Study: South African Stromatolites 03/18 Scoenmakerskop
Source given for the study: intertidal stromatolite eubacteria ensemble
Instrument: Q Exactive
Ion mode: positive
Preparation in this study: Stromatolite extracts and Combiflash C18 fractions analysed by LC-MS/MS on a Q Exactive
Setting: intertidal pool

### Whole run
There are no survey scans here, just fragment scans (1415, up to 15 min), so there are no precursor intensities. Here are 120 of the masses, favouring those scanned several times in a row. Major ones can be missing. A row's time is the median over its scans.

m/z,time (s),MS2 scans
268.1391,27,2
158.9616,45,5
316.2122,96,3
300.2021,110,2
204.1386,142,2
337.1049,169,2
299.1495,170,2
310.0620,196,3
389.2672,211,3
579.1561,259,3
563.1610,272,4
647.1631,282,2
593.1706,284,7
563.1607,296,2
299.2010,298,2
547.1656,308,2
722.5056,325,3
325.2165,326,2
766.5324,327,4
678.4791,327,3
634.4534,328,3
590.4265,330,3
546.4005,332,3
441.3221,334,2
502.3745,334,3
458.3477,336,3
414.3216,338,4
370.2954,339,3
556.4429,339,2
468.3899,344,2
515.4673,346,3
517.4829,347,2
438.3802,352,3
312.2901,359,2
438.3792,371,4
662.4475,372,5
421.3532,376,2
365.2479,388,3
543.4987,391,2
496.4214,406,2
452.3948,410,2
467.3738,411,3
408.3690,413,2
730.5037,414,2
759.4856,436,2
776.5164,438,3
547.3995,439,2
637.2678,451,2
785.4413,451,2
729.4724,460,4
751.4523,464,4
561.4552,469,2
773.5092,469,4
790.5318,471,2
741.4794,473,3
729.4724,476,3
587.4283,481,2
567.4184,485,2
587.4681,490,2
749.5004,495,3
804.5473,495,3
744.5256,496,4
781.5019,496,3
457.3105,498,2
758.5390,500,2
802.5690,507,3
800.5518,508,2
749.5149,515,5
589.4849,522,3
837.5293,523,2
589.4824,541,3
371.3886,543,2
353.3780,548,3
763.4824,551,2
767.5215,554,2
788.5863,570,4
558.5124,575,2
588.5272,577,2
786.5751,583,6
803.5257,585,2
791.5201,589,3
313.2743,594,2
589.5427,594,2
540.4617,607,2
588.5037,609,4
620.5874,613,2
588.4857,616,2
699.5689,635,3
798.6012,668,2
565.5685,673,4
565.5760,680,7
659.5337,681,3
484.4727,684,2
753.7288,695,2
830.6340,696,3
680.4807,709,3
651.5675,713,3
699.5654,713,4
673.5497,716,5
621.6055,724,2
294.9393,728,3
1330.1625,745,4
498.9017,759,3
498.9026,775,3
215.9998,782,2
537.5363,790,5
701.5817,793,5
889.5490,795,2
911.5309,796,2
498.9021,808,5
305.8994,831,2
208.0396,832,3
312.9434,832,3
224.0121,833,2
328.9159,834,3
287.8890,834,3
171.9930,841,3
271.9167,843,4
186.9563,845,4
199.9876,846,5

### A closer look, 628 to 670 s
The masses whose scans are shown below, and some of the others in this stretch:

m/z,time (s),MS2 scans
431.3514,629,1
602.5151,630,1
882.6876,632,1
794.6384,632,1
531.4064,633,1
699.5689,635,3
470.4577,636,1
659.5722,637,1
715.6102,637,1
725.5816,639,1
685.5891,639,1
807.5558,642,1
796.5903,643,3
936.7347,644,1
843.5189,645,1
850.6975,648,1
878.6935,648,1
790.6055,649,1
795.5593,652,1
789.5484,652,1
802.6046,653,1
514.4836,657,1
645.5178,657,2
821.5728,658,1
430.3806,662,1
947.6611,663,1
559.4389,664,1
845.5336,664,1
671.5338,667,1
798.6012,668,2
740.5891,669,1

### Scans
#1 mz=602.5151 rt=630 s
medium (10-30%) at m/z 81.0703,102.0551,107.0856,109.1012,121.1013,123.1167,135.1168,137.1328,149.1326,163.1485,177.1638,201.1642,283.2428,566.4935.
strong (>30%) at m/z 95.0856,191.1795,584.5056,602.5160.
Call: C38H68NO4+; most likely C38H67NO4 as [M+H]+. No structure assigned. Estimated probability 0.72. Likely class: Prenol lipids.
Fragment ions:
81.0703 = C6H9+
95.0856 = C7H11+
102.0551 = C4H8NO2+
107.0856 = C8H11+
109.1012 = C8H13+
121.1013 = C9H13+
123.1167 = C9H15+
135.1168 = C10H15+
137.1328 = C10H17+
149.1326 = C11H17+
163.1485 = C12H19+
177.1638 = C13H21+
191.1795 = C14H23+
201.1642 = C15H21+
283.2428 = C21H31+
566.4935 = C38H64NO2+ (2 H2O lost)
584.5056 = C38H66NO3+ (H2O lost)
602.5160 = precursor

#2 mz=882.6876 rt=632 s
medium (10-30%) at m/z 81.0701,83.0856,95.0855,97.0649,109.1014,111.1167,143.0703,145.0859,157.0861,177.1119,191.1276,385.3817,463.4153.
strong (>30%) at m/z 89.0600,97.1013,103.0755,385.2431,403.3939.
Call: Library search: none. No confident formula. Fragments with one fitting formula: 157.0861 C8H13O3+, 145.0859 C7H13O3+, 143.0703 C7H11O3+, 111.1167 C8H15+, 109.1014 C8H13+, 103.0755 C5H11O2+, 97.1013 C7H13+, 97.0649 C6H9O+, 95.0855 C7H11+, 89.0600 C4H9O2+, 83.0856 C6H11+, 81.0701 C6H9+.

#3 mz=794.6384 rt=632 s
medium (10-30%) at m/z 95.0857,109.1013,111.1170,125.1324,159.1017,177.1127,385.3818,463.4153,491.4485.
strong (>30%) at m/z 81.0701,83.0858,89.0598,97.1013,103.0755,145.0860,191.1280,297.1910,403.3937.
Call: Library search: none. No confident formula. Fragments with one fitting formula: 159.1017 C8H15O3+, 145.0860 C7H13O3+, 125.1324 C9H17+, 111.1170 C8H15+, 109.1013 C8H13+, 103.0755 C5H11O2+, 97.1013 C7H13+, 95.0857 C7H11+, 89.0598 C4H9O2+, 83.0858 C6H11+, 81.0701 C6H9+.

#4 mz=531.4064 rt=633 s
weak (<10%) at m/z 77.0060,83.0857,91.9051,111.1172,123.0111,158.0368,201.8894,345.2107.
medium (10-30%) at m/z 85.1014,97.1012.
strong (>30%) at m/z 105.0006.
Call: C30H59O5S+; most likely C30H58O5S as [M+H]+. No structure assigned. Estimated probability 0.96. Likely class: Carboxylic acids and derivatives.
Chance of each structure for C30H58O5S [M+H]+:
Didodecyl 3,3'-sulphinylbispropionate, CCCCCCCCCCCCOC(=O)CC[S+]([O-])CCC(=O)OCCCCCCCCCCCC: 0.44
CCCCCCCCCCCCOC(=O)CCSCCC(=O)OCCCCCCC(O)CCCCC: 0.04
CCCCCCCCCCCCOC(=O)CCSCC(O)C(=O)OCCCCCCCCCCCC: 0.03
CCCCCCCCCCCCOC(=O)CCSCCC(=O)OCCCCCCCCCCCCO (in silico): 0.03
other: 0.46
Fragment ions:
77.0060 = C2H5OS+
83.0857 = C6H11+
85.1014 = C6H13+
97.1012 = C7H13+
105.0006 = C3H5O2S+
111.1172 = C8H15+
345.2107 = C18H33O4S+

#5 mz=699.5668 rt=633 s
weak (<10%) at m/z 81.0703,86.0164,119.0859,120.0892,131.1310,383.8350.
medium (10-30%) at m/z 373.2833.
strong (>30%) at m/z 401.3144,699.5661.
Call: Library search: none. Formula candidates: C43H75N2O5+ 0.09. Fragments with one fitting formula: 119.0859 C9H11+.

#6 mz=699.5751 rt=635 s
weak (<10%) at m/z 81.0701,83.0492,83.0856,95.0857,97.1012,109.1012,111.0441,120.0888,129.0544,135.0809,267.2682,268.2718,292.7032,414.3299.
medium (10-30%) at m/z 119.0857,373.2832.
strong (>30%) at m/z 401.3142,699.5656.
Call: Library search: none. No confident formula. Fragments with one fitting formula: 119.0857 C9H11+, 95.0857 C7H11+.

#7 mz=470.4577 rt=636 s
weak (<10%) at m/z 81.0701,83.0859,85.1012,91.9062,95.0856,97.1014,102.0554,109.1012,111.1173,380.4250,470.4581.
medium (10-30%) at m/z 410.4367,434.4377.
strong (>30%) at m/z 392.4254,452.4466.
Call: Lipid Cer 29:0;O2 (C29H59NO3, [M+H]+); chains and positions are not fixed. Estimated probability 0.96.
Fragment ions:
81.0701 = C6H9+
95.0856 = C7H11+
97.1014 = C7H13+
109.1012 = C8H13+
380.4250 = C26H54N+ (C3H6O3 lost)
392.4254 = C27H54N+ (C2H6O3 lost)
410.4367 = C27H56NO+ (C2H4O2 lost)
434.4377 = C29H56NO+ (2 H2O lost)
452.4466 = C29H58NO2+ (H2O lost)
470.4581 = precursor

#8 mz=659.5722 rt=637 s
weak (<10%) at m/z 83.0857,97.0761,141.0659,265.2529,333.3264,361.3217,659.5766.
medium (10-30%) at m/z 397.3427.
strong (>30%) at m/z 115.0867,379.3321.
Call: Ion formula probably C41H75N2O4+. Estimated probability 0.63.
Fragment ions:
115.0867 = C5H11N2O+
141.0659 = C6H9N2O2+
361.3217 = C23H41N2O+
379.3321 = C23H43N2O2+
397.3427 = C23H45N2O3+
659.5766 = precursor

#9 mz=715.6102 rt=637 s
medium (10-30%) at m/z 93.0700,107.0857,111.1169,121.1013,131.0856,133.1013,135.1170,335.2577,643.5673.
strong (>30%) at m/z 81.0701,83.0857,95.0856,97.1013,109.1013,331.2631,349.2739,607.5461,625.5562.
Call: C42H83O8+; most likely C42H82O8 as [M+H]+. No structure assigned. Estimated probability 0.89.
Fragment ions:
81.0701 = C6H9+
83.0857 = C6H11+
93.0700 = C7H9+
95.0856 = C7H11+
97.1013 = C7H13+
107.0857 = C8H11+
109.1013 = C8H13+
111.1169 = C8H15+
121.1013 = C9H13+
131.0856 = C10H11+
133.1013 = C10H13+
135.1170 = C10H15+
331.2631 = C22H35O2+
335.2577 = C21H35O3+
349.2739 = C22H37O3+
625.5562 = C42H73O3+
643.5673 = C42H75O4+

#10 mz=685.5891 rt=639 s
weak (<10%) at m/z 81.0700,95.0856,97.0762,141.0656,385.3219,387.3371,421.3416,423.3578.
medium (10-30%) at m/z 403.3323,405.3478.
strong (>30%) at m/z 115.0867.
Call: Ion formula probably C43H77N2O4+. Estimated probability 0.64.
Fragment ions:
115.0867 = C5H11N2O+
141.0656 = C6H9N2O2+
387.3371 = C25H43N2O+
403.3323 = C25H43N2O2+
405.3478 = C25H45N2O2+
421.3416 = C25H45N2O3+
423.3578 = C25H47N2O3+

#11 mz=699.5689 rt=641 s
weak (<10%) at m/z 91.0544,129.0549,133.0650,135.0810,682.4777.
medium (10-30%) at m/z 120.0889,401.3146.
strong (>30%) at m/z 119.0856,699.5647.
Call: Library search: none. Formula candidates: C43H75N2O5+ 0.13. Fragments with one fitting formula: 119.0856 C9H11+.

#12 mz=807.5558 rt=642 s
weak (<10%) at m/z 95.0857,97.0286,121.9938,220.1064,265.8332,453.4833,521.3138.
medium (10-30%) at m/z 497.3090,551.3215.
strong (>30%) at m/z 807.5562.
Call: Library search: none. No confident formula. Fragments with one fitting formula: 97.0286 C5H5O2+, 95.0857 C7H11+.

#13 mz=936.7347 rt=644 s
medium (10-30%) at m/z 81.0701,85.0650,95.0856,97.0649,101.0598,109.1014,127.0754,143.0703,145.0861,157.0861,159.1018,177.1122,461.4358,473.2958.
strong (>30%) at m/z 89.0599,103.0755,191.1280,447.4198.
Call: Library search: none. No confident formula. Fragments with one fitting formula: 159.1018 C8H15O3+, 157.0861 C8H13O3+, 145.0861 C7H13O3+, 143.0703 C7H11O3+, 127.0754 C7H11O2+, 109.1014 C8H13+, 103.0755 C5H11O2+, 101.0598 C5H9O2+, 97.0649 C6H9O+, 95.0856 C7H11+, 89.0599 C4H9O2+, 85.0650 C5H9O+, 81.0701 C6H9+.

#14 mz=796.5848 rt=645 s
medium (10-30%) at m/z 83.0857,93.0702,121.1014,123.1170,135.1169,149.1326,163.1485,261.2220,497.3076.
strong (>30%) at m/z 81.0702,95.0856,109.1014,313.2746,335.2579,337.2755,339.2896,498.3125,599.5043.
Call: Ion formula probably C45H83NO8P+. Estimated probability 0.83. Likely class: Glycerophospholipids.
Fragment ions:
81.0702 = C6H9+
83.0857 = C6H11+
93.0702 = C7H9+
95.0856 = C7H11+
109.1014 = C8H13+
121.1014 = C9H13+
123.1170 = C9H15+
135.1169 = C10H15+
149.1326 = C11H17+
163.1485 = C12H19+
261.2220 = C18H29O+
313.2746 = C19H37O3+
335.2579 = C21H35O3+
339.2896 = C21H39O3+
498.3125 = C27H47O6P+•
599.5043 = C39H67O4+

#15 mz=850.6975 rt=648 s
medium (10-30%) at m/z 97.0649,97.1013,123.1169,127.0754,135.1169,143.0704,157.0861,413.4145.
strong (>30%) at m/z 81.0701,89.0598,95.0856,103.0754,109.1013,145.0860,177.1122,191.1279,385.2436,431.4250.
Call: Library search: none. No confident formula. Fragments with one fitting formula: 157.0861 C8H13O3+, 145.0860 C7H13O3+, 143.0704 C7H11O3+, 135.1169 C10H15+, 127.0754 C7H11O2+, 123.1169 C9H15+, 109.1013 C8H13+, 103.0754 C5H11O2+, 97.1013 C7H13+, 97.0649 C6H9O+, 95.0856 C7H11+, 89.0598 C4H9O2+, 81.0701 C6H9+.

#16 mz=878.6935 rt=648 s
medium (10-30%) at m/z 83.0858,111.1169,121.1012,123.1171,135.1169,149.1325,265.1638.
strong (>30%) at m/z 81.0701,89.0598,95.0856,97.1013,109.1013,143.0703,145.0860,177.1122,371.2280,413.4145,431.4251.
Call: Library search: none. No confident formula. Fragments with one fitting formula: 149.1325 C11H17+, 145.0860 C7H13O3+, 143.0703 C7H11O3+, 135.1169 C10H15+, 123.1171 C9H15+, 121.1012 C9H13+, 111.1169 C8H15+, 109.1013 C8H13+, 97.1013 C7H13+, 95.0856 C7H11+, 89.0598 C4H9O2+, 83.0858 C6H11+, 81.0701 C6H9+.

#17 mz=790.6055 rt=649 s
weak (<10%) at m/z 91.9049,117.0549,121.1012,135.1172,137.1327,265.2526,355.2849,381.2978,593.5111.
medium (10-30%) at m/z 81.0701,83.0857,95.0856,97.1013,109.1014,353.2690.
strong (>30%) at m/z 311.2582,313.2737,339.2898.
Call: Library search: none. No confident formula. Fragments with one fitting formula: 137.1327 C10H17+, 135.1172 C10H15+, 121.1012 C9H13+, 117.0549 C5H9O3+, 109.1014 C8H13+, 97.1013 C7H13+, 95.0856 C7H11+, 83.0857 C6H11+, 81.0701 C6H9+.

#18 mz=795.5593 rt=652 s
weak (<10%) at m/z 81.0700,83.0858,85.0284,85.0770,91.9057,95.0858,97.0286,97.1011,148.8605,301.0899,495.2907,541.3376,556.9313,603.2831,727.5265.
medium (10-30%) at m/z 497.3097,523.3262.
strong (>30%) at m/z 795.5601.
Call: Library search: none. No confident formula. Fragments with one fitting formula: 97.1011 C7H13+, 97.0286 C5H5O2+, 95.0858 C7H11+, 85.0284 C4H5O2+, 83.0858 C6H11+, 81.0700 C6H9+.

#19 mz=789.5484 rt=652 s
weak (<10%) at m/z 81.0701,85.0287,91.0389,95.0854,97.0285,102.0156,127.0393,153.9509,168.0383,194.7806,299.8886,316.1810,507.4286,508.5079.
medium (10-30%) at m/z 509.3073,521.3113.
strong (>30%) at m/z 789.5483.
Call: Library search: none. No confident formula. Fragments with one fitting formula: 127.0393 C6H7O3+, 97.0285 C5H5O2+, 95.0854 C7H11+, 91.0389 C3H7O3+, 85.0287 C4H5O2+, 81.0701 C6H9+.

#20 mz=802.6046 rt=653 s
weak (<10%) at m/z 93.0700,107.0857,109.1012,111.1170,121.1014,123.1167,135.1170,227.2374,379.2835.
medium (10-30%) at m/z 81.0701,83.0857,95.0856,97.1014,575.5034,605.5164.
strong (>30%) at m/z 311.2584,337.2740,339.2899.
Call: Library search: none. No confident formula. Fragments with one fitting formula: 135.1170 C10H15+, 121.1014 C9H13+, 111.1170 C8H15+, 109.1012 C8H13+, 97.1014 C7H13+, 95.0856 C7H11+, 93.0700 C7H9+, 83.0857 C6H11+, 81.0701 C6H9+.

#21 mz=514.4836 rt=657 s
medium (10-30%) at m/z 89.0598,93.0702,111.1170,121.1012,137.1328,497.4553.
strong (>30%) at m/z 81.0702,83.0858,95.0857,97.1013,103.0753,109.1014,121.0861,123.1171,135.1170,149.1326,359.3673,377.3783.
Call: Ion formula probably C31H64NO4+. Estimated probability 0.81.
Fragment ions:
81.0702 = C6H9+
83.0858 = C6H11+
93.0702 = C7H9+
95.0857 = C7H11+
97.1013 = C7H13+
103.0753 = C5H11O2+
109.1014 = C8H13+
111.1170 = C8H15+
121.0861 = C5H13O3+
121.1012 = C9H13+
123.1171 = C9H15+
135.1170 = C10H15+
137.1328 = C10H17+
149.1326 = C11H17+
497.4553 = C31H61O4+ (NH3 lost)

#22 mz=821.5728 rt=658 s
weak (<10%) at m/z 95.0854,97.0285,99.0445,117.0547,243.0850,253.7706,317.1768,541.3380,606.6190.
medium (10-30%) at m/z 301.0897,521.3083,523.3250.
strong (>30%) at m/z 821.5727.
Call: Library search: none. No confident formula. Fragments with one fitting formula: 117.0547 C5H9O3+, 99.0445 C5H7O2+, 97.0285 C5H5O2+, 95.0854 C7H11+.

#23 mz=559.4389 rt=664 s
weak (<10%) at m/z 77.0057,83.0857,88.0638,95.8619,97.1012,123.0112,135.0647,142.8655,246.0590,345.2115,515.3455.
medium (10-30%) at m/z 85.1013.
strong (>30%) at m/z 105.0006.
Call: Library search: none. No confident formula. Fragments with one fitting formula: 97.1012 C7H13+, 85.1013 C6H13+, 83.0857 C6H11+.

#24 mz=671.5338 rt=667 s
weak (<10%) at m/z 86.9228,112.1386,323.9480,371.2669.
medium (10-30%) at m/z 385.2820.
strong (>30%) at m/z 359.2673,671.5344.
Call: Ion formula probably C39H72N2NaO5+. A better scan would help confirm this. Estimated probability 0.71.
Fragment ions:
359.2673 = C20H36N2NaO2+
371.2669 = C21H36N2NaO2+
385.2820 = C22H38N2NaO2+
671.5344 = precursor

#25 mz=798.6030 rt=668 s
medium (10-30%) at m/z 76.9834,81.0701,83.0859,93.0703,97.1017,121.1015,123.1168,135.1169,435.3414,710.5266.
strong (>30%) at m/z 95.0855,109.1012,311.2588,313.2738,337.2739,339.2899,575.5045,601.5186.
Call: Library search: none. No confident formula. Fragments with one fitting formula: 135.1169 C10H15+, 123.1168 C9H15+, 121.1015 C9H13+, 109.1012 C8H13+, 97.1017 C7H13+, 95.0855 C7H11+, 93.0703 C7H9+, 83.0859 C6H11+, 81.0701 C6H9+.

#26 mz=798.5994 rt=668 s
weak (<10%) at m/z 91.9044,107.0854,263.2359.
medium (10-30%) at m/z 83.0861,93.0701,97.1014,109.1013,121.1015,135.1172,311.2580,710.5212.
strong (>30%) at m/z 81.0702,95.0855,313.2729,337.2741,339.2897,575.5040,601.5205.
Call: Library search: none. No confident formula. Fragments with one fitting formula: 135.1172 C10H15+, 121.1015 C9H13+, 109.1013 C8H13+, 107.0854 C8H11+, 97.1014 C7H13+, 95.0855 C7H11+, 93.0701 C7H9+, 83.0861 C6H11+, 81.0702 C6H9+.

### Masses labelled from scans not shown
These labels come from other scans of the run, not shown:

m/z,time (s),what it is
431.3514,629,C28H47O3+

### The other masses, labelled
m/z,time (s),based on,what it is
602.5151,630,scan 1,probably C38H67NO4 [M+H]+
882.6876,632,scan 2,unlabelled
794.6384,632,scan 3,unlabelled
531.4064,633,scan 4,probably C30H58O5S [M+H]+
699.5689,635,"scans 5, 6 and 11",unlabelled
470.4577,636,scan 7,"Cer 29:0;O2, C29H59NO3 [M+H]+"
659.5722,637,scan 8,tentatively C41H75N2O4+
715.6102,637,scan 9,probably C42H82O8 [M+H]+
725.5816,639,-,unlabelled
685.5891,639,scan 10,tentatively C43H77N2O4+
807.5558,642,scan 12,unlabelled
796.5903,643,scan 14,tentatively C45H83NO8P+
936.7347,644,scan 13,unlabelled
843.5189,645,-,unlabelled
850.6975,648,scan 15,unlabelled
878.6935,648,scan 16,unlabelled
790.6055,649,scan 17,unlabelled
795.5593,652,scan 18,unlabelled
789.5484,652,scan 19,unlabelled
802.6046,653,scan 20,unlabelled
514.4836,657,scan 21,tentatively C31H64NO4+
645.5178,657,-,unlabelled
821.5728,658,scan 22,unlabelled
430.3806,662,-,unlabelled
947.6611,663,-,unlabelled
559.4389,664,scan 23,unlabelled
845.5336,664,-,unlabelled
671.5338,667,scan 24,tentatively C39H72N2NaO5+
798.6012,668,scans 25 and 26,unlabelled
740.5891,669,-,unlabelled